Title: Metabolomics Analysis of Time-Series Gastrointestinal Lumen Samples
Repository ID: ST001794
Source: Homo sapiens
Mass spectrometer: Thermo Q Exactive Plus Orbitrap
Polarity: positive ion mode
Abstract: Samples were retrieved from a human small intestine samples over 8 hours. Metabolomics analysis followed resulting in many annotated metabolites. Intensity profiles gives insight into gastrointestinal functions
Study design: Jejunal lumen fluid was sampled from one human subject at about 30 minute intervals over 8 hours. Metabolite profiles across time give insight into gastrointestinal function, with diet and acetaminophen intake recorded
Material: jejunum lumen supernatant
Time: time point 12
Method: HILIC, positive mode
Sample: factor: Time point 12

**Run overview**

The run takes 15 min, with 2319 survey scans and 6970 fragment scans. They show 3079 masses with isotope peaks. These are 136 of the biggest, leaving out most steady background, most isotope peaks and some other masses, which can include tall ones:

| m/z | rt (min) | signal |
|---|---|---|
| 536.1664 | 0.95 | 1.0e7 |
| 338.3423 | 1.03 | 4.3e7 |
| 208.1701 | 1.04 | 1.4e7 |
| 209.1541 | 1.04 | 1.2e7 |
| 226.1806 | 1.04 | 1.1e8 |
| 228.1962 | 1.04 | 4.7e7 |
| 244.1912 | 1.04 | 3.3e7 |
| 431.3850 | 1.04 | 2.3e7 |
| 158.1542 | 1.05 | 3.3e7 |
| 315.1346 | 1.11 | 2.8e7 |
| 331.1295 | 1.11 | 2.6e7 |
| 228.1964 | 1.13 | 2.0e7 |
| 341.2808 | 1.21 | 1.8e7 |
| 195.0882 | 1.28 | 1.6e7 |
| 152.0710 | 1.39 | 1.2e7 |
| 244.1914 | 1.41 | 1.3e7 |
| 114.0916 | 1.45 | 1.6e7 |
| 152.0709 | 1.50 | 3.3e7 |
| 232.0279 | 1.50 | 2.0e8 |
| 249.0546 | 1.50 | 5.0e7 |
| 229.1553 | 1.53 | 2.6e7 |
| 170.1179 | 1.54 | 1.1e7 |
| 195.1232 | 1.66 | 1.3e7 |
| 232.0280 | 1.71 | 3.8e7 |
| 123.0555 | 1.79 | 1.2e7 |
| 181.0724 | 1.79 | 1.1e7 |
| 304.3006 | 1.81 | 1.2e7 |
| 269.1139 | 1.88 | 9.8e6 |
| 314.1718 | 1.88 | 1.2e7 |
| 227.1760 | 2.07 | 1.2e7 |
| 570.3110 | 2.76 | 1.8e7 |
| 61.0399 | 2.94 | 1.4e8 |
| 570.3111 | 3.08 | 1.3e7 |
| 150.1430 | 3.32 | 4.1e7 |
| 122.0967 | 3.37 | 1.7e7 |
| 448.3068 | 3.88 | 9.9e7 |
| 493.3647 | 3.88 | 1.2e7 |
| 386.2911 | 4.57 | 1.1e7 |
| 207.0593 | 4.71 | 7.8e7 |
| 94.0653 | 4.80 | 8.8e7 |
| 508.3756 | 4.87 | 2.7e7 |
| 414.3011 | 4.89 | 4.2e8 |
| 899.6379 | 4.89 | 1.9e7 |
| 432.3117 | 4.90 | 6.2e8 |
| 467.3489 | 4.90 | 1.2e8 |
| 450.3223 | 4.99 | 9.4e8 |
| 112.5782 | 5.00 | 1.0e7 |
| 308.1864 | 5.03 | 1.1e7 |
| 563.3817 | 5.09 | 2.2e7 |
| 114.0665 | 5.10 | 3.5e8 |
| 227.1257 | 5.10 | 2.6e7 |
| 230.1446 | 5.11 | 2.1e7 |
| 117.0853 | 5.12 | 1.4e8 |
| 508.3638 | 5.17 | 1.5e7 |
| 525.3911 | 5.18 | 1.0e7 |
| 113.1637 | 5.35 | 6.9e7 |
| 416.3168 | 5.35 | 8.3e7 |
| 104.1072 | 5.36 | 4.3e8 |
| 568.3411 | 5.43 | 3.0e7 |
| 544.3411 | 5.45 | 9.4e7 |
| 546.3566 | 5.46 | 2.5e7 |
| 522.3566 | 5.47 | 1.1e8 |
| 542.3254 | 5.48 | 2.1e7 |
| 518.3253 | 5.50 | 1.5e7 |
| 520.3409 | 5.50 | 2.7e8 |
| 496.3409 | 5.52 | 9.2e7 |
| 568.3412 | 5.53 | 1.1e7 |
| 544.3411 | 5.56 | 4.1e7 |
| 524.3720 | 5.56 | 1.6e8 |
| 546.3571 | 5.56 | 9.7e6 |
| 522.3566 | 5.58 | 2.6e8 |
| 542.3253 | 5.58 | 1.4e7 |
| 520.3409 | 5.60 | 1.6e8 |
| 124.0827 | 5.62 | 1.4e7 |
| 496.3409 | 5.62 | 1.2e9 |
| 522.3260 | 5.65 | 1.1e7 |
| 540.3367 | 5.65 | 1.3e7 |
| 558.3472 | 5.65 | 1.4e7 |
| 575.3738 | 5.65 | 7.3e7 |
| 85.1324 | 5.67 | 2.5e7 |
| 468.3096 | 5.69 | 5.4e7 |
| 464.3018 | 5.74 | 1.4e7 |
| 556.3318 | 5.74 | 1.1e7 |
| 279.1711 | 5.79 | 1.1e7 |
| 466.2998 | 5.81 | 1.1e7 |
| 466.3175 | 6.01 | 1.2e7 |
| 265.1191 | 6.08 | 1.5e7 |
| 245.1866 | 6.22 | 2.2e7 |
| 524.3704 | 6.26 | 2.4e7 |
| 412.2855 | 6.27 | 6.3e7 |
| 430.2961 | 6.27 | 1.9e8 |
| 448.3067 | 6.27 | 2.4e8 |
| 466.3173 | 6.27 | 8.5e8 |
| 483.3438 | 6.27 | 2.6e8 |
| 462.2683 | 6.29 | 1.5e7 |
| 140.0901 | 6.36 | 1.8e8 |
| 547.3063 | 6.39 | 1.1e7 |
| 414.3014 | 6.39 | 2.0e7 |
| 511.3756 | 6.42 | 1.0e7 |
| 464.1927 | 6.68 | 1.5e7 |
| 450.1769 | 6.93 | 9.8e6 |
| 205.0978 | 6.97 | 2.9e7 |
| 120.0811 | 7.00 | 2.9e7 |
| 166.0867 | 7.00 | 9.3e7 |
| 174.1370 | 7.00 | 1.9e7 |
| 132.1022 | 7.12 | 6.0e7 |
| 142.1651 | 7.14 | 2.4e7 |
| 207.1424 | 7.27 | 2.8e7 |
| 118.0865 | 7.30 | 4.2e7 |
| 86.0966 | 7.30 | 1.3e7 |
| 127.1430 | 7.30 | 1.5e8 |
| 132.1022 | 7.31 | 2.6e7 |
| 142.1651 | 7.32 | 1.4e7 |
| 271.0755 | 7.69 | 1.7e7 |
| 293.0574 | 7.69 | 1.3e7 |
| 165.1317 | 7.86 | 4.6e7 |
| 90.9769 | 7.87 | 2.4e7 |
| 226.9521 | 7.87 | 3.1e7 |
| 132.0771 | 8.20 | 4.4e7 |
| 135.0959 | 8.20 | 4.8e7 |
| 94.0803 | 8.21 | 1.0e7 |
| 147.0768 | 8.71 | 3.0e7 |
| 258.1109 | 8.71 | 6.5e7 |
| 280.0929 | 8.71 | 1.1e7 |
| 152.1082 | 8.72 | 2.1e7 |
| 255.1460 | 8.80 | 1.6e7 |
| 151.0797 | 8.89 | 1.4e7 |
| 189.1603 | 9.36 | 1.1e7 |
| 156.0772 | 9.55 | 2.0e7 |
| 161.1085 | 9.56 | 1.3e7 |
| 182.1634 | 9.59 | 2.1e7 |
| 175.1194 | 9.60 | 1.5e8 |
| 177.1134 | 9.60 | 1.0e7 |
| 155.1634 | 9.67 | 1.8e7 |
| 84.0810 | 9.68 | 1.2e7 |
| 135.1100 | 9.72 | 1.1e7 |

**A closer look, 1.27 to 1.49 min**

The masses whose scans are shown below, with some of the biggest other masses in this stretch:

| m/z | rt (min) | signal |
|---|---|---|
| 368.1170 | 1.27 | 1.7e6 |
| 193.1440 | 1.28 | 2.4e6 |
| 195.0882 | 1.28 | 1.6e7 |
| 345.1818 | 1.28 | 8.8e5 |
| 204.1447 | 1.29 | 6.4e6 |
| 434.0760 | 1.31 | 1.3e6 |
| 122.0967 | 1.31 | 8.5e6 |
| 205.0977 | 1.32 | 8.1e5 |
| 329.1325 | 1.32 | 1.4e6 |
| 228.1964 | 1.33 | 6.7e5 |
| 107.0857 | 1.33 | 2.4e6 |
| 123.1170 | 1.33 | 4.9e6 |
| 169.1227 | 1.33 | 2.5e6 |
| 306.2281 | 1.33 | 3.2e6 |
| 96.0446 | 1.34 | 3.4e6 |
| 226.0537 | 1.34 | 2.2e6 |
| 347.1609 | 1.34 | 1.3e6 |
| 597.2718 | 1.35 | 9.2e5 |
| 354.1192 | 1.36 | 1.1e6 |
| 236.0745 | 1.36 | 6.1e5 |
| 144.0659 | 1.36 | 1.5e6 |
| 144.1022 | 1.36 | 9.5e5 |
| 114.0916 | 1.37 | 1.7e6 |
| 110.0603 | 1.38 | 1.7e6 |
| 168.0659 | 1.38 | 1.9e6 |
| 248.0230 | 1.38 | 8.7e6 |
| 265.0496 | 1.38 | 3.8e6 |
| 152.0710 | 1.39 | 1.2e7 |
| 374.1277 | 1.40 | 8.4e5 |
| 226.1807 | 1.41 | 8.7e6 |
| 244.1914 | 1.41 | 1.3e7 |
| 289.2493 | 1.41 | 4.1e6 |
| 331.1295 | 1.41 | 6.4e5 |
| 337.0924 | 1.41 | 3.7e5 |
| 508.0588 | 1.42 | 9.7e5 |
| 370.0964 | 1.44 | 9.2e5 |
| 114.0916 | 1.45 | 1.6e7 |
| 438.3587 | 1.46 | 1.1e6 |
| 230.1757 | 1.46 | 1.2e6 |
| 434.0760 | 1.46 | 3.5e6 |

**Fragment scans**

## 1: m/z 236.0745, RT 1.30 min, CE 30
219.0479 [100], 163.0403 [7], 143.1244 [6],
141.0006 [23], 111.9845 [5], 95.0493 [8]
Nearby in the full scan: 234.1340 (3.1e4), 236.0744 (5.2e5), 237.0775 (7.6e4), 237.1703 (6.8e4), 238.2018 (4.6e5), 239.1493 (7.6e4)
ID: C12H10O2S, seen as [M+NH4]+; assigned to Diphenylsulfone, O=S(=O)(c1ccccc1)c1ccccc1. Confidence 0.95. Class: Benzene and substituted derivatives.
Candidates for C12H10O2S [M+NH4]+, with the chance of each:
  0.95 Diphenylsulfone, O=S(=O)(c1ccccc1)c1ccccc1
  0.05 other
Annotated peaks:
  95.0493 C6H7O+
  141.0006 C6H5O2S+ (loss of C6H9N)
  219.0479 C12H11O2S+ (loss of NH3)

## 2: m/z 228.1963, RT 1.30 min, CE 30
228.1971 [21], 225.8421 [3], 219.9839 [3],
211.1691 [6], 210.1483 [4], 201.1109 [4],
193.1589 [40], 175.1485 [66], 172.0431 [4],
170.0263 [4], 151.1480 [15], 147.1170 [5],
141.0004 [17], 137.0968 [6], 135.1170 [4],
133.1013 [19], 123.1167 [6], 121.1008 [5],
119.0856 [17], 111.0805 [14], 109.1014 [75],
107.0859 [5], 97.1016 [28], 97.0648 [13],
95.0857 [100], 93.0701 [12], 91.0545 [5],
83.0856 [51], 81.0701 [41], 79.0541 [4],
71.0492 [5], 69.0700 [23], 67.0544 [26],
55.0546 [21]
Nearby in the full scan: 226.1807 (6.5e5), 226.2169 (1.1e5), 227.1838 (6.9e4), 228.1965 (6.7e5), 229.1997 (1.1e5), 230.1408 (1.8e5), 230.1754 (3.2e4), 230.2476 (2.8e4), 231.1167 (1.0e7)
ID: The ion is C13H26NO2+. Confidence 1.00. Class: Fatty Acyls.
Annotated peaks:
  55.0546 C4H7+
  67.0544 C5H7+
  69.0700 C5H9+
  71.0492 C4H7O+
  79.0541 C6H7+
  81.0701 C6H9+
  83.0856 C6H11+
  91.0545 C7H7+
  93.0701 C7H9+
  95.0857 C7H11+
  97.0648 C6H9O+
  97.1016 C7H13+
  107.0859 C8H11+
  109.1014 C8H13+
  111.0805 C7H11O+
  119.0856 C9H11+
  121.1008 C9H13+
  123.1167 C9H15+
  133.1013 C10H13+
  147.1170 C11H15+
  151.1480 C11H19+ (loss of C2H7NO2)
  175.1485 C13H19+ (loss of 2 H2O + NH3)
  193.1589 C13H21O+ (loss of H2O + NH3)
  211.1691 C13H23O2+ (loss of NH3)
  228.1971 precursor

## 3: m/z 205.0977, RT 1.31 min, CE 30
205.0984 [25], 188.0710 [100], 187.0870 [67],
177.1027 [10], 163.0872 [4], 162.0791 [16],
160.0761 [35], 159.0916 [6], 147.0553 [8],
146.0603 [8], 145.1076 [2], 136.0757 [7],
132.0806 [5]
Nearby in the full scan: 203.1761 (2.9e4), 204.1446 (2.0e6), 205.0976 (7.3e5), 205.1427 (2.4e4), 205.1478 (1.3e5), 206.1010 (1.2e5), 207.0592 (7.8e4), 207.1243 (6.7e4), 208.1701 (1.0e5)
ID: The ion is C11H13N2O2+. Confidence 1.00.
Annotated peaks:
  132.0806 C9H10N+ (loss of C2H3NO2)
  136.0757 C8H10NO+ (loss of C3H3NO)
  146.0603 C9H8NO+ (loss of C2H5NO)
  147.0553 C8H7N2O+ (loss of C3H6O)
  159.0916 C10H11N2+ (loss of CH2O2)
  160.0761 C10H10NO+ (loss of CH3NO)
  162.0791 C9H10N2O+•
  163.0872 C9H11N2O+ (loss of C2H2O)
  177.1027 C10H13N2O+ (loss of CO)
  187.0870 C11H11N2O+ (loss of H2O)
  188.0710 C11H10NO2+ (loss of NH3)
  205.0984 precursor

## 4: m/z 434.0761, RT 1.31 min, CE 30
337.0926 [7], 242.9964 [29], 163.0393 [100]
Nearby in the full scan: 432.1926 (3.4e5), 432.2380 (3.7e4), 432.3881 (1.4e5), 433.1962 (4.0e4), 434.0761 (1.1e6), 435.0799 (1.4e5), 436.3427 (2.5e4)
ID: The ion is C16H20NO11S+. Confidence 0.95. Class: Cinnamic acids and derivatives.
Annotated peaks:
  163.0393 C9H7O3+
  242.9964 C9H7O6S+
  337.0926 C16H17O8+ (loss of H3NO3S)

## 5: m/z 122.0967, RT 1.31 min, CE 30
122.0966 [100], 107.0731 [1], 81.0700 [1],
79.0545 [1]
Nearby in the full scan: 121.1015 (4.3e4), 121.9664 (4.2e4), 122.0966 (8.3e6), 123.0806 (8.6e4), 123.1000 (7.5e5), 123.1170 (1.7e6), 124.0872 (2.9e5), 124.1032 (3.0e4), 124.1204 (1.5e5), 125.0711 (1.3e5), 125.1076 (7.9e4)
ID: The ion is C8H12N+. Confidence 1.00.
Annotated peaks:
  79.0545 C6H7+ (loss of C2H5N)
  81.0700 C6H9+ (loss of C2H3N)
  107.0731 C7H9N+•
  122.0966 precursor

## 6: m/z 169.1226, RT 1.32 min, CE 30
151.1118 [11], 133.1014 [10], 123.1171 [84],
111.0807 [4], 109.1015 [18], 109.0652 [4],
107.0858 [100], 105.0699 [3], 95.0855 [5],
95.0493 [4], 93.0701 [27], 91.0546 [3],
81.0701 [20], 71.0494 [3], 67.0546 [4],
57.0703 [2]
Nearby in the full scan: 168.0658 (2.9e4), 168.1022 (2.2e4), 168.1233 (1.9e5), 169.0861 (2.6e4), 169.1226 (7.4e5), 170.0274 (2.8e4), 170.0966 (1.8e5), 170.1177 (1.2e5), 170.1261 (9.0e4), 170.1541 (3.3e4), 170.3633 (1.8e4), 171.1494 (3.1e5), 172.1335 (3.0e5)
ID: The ion is C10H17O2+. Confidence 1.00.
Annotated peaks:
  67.0546 C5H7+
  81.0701 C6H9+ (loss of C4H8O2)
  93.0701 C7H9+ (loss of C3H8O2)
  95.0855 C7H11+ (loss of C3H6O2)
  107.0858 C8H11+ (loss of C2H6O2)
  109.0652 C7H9O+ (loss of C3H8O)
  109.1015 C8H13+ (loss of C2H4O2)
  111.0807 C7H11O+ (loss of C3H6O)
  123.1171 C9H15+ (loss of CH2O2)
  133.1014 C10H13+ (loss of 2 H2O)
  151.1118 C10H15O+ (loss of H2O)

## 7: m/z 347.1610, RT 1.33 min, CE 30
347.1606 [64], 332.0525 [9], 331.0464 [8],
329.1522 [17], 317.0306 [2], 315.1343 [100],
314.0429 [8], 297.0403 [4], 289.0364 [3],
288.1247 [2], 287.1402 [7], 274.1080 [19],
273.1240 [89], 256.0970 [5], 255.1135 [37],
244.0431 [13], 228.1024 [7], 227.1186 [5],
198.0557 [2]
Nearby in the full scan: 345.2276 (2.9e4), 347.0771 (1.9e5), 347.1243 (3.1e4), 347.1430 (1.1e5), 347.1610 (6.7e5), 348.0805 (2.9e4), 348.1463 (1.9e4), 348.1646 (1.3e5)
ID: The ion is C18H23N2O5+. Confidence 0.99.
Annotated peaks:
  227.1186 C14H15N2O+
  228.1024 C14H14NO2+
  255.1135 C15H15N2O2+ (loss of C3H8O3)
  256.0970 C15H14NO3+ (loss of C3H9NO2)
  273.1240 C15H17N2O3+ (loss of C3H6O2)
  274.1080 C15H16NO4+ (loss of C3H7NO)
  287.1402 C16H19N2O3+ (loss of C2H4O2)
  315.1343 C17H19N2O4+ (loss of CH4O)
  347.1606 precursor

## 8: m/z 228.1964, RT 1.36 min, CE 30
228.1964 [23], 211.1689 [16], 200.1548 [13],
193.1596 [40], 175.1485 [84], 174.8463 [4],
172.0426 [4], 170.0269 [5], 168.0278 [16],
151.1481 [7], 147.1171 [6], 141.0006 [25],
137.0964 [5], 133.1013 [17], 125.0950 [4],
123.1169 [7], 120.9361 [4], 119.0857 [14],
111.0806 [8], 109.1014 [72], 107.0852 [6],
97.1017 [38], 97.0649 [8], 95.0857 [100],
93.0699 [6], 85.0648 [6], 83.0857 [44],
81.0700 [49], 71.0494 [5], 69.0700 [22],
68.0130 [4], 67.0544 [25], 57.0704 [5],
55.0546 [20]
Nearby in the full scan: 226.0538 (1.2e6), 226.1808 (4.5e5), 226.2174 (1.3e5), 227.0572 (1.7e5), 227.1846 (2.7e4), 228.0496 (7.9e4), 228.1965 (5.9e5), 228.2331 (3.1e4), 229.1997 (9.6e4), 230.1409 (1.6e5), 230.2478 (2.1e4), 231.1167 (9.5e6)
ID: The ion is C13H26NO2+. Confidence 1.00. Class: Fatty Acyls.
Annotated peaks:
  55.0546 C4H7+
  57.0704 C4H9+
  67.0544 C5H7+
  68.0130 C3H2NO+
  69.0700 C5H9+
  71.0494 C4H7O+
  81.0700 C6H9+
  83.0857 C6H11+
  85.0648 C5H9O+
  93.0699 C7H9+
  95.0857 C7H11+
  97.0649 C6H9O+
  97.1017 C7H13+
  107.0852 C8H11+
  109.1014 C8H13+
  111.0806 C7H11O+
  119.0857 C9H11+
  123.1169 C9H15+
  133.1013 C10H13+
  147.1171 C11H15+
  151.1481 C11H19+ (loss of C2H7NO2)
  175.1485 C13H19+ (loss of 2 H2O + NH3)
  193.1596 C13H21O+ (loss of H2O + NH3)
  211.1689 C13H23O2+ (loss of NH3)
  228.1964 precursor

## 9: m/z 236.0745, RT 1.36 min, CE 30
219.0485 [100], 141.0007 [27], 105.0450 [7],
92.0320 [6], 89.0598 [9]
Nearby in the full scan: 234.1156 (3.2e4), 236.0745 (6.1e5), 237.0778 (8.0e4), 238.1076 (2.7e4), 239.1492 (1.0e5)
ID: Diphenylsulfone, O=S(=O)(c1ccccc1)c1ccccc1 or a close isomer (C12H10O2S, [M+NH4]+). Confidence 0.95. Class: Benzene and substituted derivatives.
Candidates for C12H10O2S [M+NH4]+, with the chance of each:
  0.48 Diphenylsulfone, O=S(=O)(c1ccccc1)c1ccccc1
  0.52 other
Annotated peaks:
  141.0007 C6H5O2S+ (loss of C6H9N)
  219.0485 C12H11O2S+ (loss of NH3)

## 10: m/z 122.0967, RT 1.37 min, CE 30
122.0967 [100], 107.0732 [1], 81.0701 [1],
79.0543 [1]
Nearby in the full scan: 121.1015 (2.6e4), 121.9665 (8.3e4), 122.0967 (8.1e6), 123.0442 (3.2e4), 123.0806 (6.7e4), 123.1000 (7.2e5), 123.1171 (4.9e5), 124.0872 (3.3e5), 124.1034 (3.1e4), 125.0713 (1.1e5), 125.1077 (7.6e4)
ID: The ion is C8H12N+. Confidence 1.00.
Annotated peaks:
  79.0543 C6H7+ (loss of C2H5N)
  81.0701 C6H9+ (loss of C2H3N)
  107.0732 C7H9N+•
  122.0967 precursor

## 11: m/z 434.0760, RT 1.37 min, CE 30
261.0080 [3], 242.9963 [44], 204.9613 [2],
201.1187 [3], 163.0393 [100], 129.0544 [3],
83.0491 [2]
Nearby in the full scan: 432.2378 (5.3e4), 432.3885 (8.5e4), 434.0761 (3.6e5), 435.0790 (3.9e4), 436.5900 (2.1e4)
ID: Likely formula C16H16O11S ([M+NH4]+, ion C16H20NO11S+). Confidence 0.95. Class: Cinnamic acids and derivatives.
Annotated peaks:
  163.0393 C9H7O3+
  242.9963 C9H7O6S+

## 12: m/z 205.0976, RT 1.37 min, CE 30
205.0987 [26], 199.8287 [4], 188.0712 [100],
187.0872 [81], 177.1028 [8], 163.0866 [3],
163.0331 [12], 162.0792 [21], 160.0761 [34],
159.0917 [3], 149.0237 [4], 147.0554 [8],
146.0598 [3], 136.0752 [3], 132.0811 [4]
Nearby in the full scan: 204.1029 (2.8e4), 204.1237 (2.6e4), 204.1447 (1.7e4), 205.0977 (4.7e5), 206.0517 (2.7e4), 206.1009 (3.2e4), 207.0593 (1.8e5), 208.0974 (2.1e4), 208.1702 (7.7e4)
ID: The ion is C11H13N2O2+. Confidence 1.00.
Annotated peaks:
  147.0554 C8H7N2O+ (loss of C3H6O)
  160.0761 C10H10NO+ (loss of CH3NO)
  162.0792 C9H10N2O+•
  177.1028 C10H13N2O+ (loss of CO)
  187.0872 C11H11N2O+ (loss of H2O)
  188.0712 C11H10NO2+ (loss of NH3)
  205.0987 precursor

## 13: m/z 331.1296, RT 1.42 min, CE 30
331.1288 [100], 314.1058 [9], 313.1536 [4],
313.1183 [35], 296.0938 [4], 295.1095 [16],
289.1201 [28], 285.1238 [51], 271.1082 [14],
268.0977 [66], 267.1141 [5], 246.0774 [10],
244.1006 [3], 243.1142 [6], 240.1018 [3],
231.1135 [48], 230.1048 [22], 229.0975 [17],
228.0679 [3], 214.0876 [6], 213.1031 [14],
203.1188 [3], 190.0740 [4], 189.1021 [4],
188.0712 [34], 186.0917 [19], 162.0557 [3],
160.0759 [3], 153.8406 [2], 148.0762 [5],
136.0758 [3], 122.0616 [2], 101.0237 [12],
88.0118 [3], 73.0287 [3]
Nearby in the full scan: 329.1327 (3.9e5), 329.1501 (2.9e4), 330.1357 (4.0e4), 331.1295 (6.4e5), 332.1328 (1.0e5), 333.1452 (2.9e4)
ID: The ion is C17H19N2O5+. Confidence 0.99.
Annotated peaks:
  73.0287 C3H5O2+
  101.0237 C4H5O3+
  136.0758 C8H10NO+
  148.0762 C9H10NO+
  160.0759 C10H10NO+
  162.0557 C9H8NO2+
  186.0917 C12H12NO+
  188.0712 C11H10NO2+
  189.1021 C11H13N2O+
  203.1188 C12H15N2O+
  213.1031 C13H13N2O+
  214.0876 C13H12NO2+
  229.0975 C13H13N2O2+
  230.1048 C13H14N2O2+•
  231.1135 C13H15N2O2+
  240.1018 C15H14NO2+ (loss of C2H5NO3)
  243.1142 C14H15N2O2+ (loss of C3H4O3)
  246.0774 C13H12NO4+ (loss of C4H7NO)
  267.1141 C16H15N2O2+ (loss of CH2O2 + H2O)
  268.0977 C16H14NO3+ (loss of CH5NO2)
  271.1082 C15H15N2O3+ (loss of C2H4O2)
  285.1238 C16H17N2O3+ (loss of CH2O2)
  313.1183 C17H17N2O4+ (loss of H2O)
  331.1288 precursor

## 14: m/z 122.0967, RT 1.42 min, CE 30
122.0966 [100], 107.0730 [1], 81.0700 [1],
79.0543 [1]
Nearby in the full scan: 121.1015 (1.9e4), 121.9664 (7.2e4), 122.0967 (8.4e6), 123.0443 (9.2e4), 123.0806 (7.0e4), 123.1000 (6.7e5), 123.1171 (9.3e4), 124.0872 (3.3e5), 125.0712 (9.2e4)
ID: The ion is C8H12N+. Confidence 1.00.
Annotated peaks:
  79.0543 C6H7+ (loss of C2H5N)
  81.0700 C6H9+ (loss of C2H3N)
  107.0730 C7H9N+•
  122.0966 precursor

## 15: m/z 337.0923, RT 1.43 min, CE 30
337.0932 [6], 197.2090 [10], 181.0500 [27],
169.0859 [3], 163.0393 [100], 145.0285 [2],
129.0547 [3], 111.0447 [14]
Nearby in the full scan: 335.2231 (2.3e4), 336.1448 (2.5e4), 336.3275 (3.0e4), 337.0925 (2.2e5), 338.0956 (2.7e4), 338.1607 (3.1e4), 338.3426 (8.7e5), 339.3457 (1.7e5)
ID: The ion is C16H17O8+. Confidence 1.00.
Annotated peaks:
  111.0447 C6H7O2+
  163.0393 C9H7O3+
  181.0500 C9H9O4+
  337.0932 precursor

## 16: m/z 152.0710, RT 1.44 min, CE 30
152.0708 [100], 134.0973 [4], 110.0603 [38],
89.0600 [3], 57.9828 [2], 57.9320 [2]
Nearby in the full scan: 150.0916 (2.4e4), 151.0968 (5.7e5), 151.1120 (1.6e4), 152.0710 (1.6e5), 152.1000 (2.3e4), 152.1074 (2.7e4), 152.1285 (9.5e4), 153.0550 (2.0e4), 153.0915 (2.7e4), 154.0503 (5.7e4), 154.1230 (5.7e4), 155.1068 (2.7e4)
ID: The ion is C8H10NO2+. Possibly formed in the source. Confidence 1.00.
Annotated peaks:
  110.0603 C6H8NO+ (loss of C2H2O)
  152.0708 precursor

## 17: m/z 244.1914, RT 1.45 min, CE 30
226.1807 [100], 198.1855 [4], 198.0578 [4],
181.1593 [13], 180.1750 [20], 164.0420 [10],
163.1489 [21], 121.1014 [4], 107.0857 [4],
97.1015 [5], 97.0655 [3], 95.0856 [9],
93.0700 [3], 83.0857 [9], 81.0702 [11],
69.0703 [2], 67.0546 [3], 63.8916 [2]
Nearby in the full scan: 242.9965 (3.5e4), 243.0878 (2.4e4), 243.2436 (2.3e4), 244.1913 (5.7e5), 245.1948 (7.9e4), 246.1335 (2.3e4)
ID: Likely formula C13H25NO3 ([M+H]+, ion C13H26NO3+). Confidence 0.96. Class: Fatty Acyls.
Candidates for C13H25NO3 [M+H]+, with the chance of each:
  0.21 13-amino-13-oxotridecanoic acid, NC(=O)CCCCCCCCCCCC(=O)O (in silico)
  0.79 other
Annotated peaks:
  81.0702 C6H9+
  83.0857 C6H11+
  95.0856 C7H11+
  97.1015 C7H13+
  107.0857 C8H11+
  121.1014 C9H13+
  163.1489 C12H19+
  180.1750 C12H22N+ (loss of CH2O2 + H2O)
  181.1593 C12H21O+ (loss of CH5NO2)
  226.1807 C13H24NO2+ (loss of H2O)

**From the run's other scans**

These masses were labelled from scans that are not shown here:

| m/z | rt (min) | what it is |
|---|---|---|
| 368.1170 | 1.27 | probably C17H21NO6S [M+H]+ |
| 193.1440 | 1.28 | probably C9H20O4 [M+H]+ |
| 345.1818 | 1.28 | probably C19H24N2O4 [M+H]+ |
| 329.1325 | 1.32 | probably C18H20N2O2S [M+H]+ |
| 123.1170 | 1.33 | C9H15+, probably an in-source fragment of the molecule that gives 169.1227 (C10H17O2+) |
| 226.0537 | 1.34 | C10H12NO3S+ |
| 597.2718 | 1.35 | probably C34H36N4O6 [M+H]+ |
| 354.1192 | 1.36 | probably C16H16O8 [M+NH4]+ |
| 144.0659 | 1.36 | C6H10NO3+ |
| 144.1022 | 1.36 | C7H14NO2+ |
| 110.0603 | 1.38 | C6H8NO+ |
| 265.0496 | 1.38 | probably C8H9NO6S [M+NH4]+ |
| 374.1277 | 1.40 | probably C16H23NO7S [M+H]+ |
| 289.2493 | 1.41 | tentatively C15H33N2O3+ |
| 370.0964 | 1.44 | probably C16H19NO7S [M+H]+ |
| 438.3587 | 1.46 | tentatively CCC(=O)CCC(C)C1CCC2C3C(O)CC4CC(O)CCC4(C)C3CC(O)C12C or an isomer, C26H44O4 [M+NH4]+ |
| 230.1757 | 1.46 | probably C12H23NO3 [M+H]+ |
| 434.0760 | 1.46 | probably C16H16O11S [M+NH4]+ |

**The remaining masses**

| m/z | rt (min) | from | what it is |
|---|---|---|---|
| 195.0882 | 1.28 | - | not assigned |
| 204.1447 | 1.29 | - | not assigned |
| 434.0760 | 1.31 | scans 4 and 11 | probably C16H16O11S [M+NH4]+ |
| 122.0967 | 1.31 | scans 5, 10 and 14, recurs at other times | C8H12N+ (perhaps background, or a peak's tail) |
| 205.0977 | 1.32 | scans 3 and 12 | C11H13N2O2+ |
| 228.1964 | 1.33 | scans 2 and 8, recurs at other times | C13H26NO2+ (perhaps background, or a peak's tail) |
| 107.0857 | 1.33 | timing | probably an in-source fragment of the molecule that gives 169.1227 (C10H17O2+) |
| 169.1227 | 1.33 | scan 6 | C10H17O2+ |
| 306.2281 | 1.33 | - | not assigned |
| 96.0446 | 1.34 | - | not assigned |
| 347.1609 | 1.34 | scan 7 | C18H23N2O5+ |
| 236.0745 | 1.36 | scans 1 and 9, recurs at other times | Diphenylsulfone, C12H10O2S [M+NH4]+, usually a lab contaminant (perhaps background, or a peak's tail) |
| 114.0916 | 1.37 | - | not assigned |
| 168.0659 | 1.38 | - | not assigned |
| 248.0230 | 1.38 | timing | probably [M+H]+ of the molecule that gives 265.0496 (C8H9NO6S) |
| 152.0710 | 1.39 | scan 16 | C8H10NO2+ |
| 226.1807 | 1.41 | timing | probably [M+H-H2O]+ of the molecule that gives 244.1914 (C13H25NO3) |
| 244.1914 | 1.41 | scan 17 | probably C13H25NO3 [M+H]+ |
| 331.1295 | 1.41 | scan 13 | C17H19N2O5+ |
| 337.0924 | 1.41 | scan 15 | C16H17O8+ |
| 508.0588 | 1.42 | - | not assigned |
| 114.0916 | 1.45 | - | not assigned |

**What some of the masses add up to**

- At 1.38 min, 2 masses probably come from one molecule, C8H9NO6S: 265.0496 [M+NH4]+ and 248.0230 [M+H]+.
- At 1.41 min, 2 masses probably come from one molecule, C13H25NO3: 244.1914 [M+H]+ and 226.1807 [M+H-H2O]+.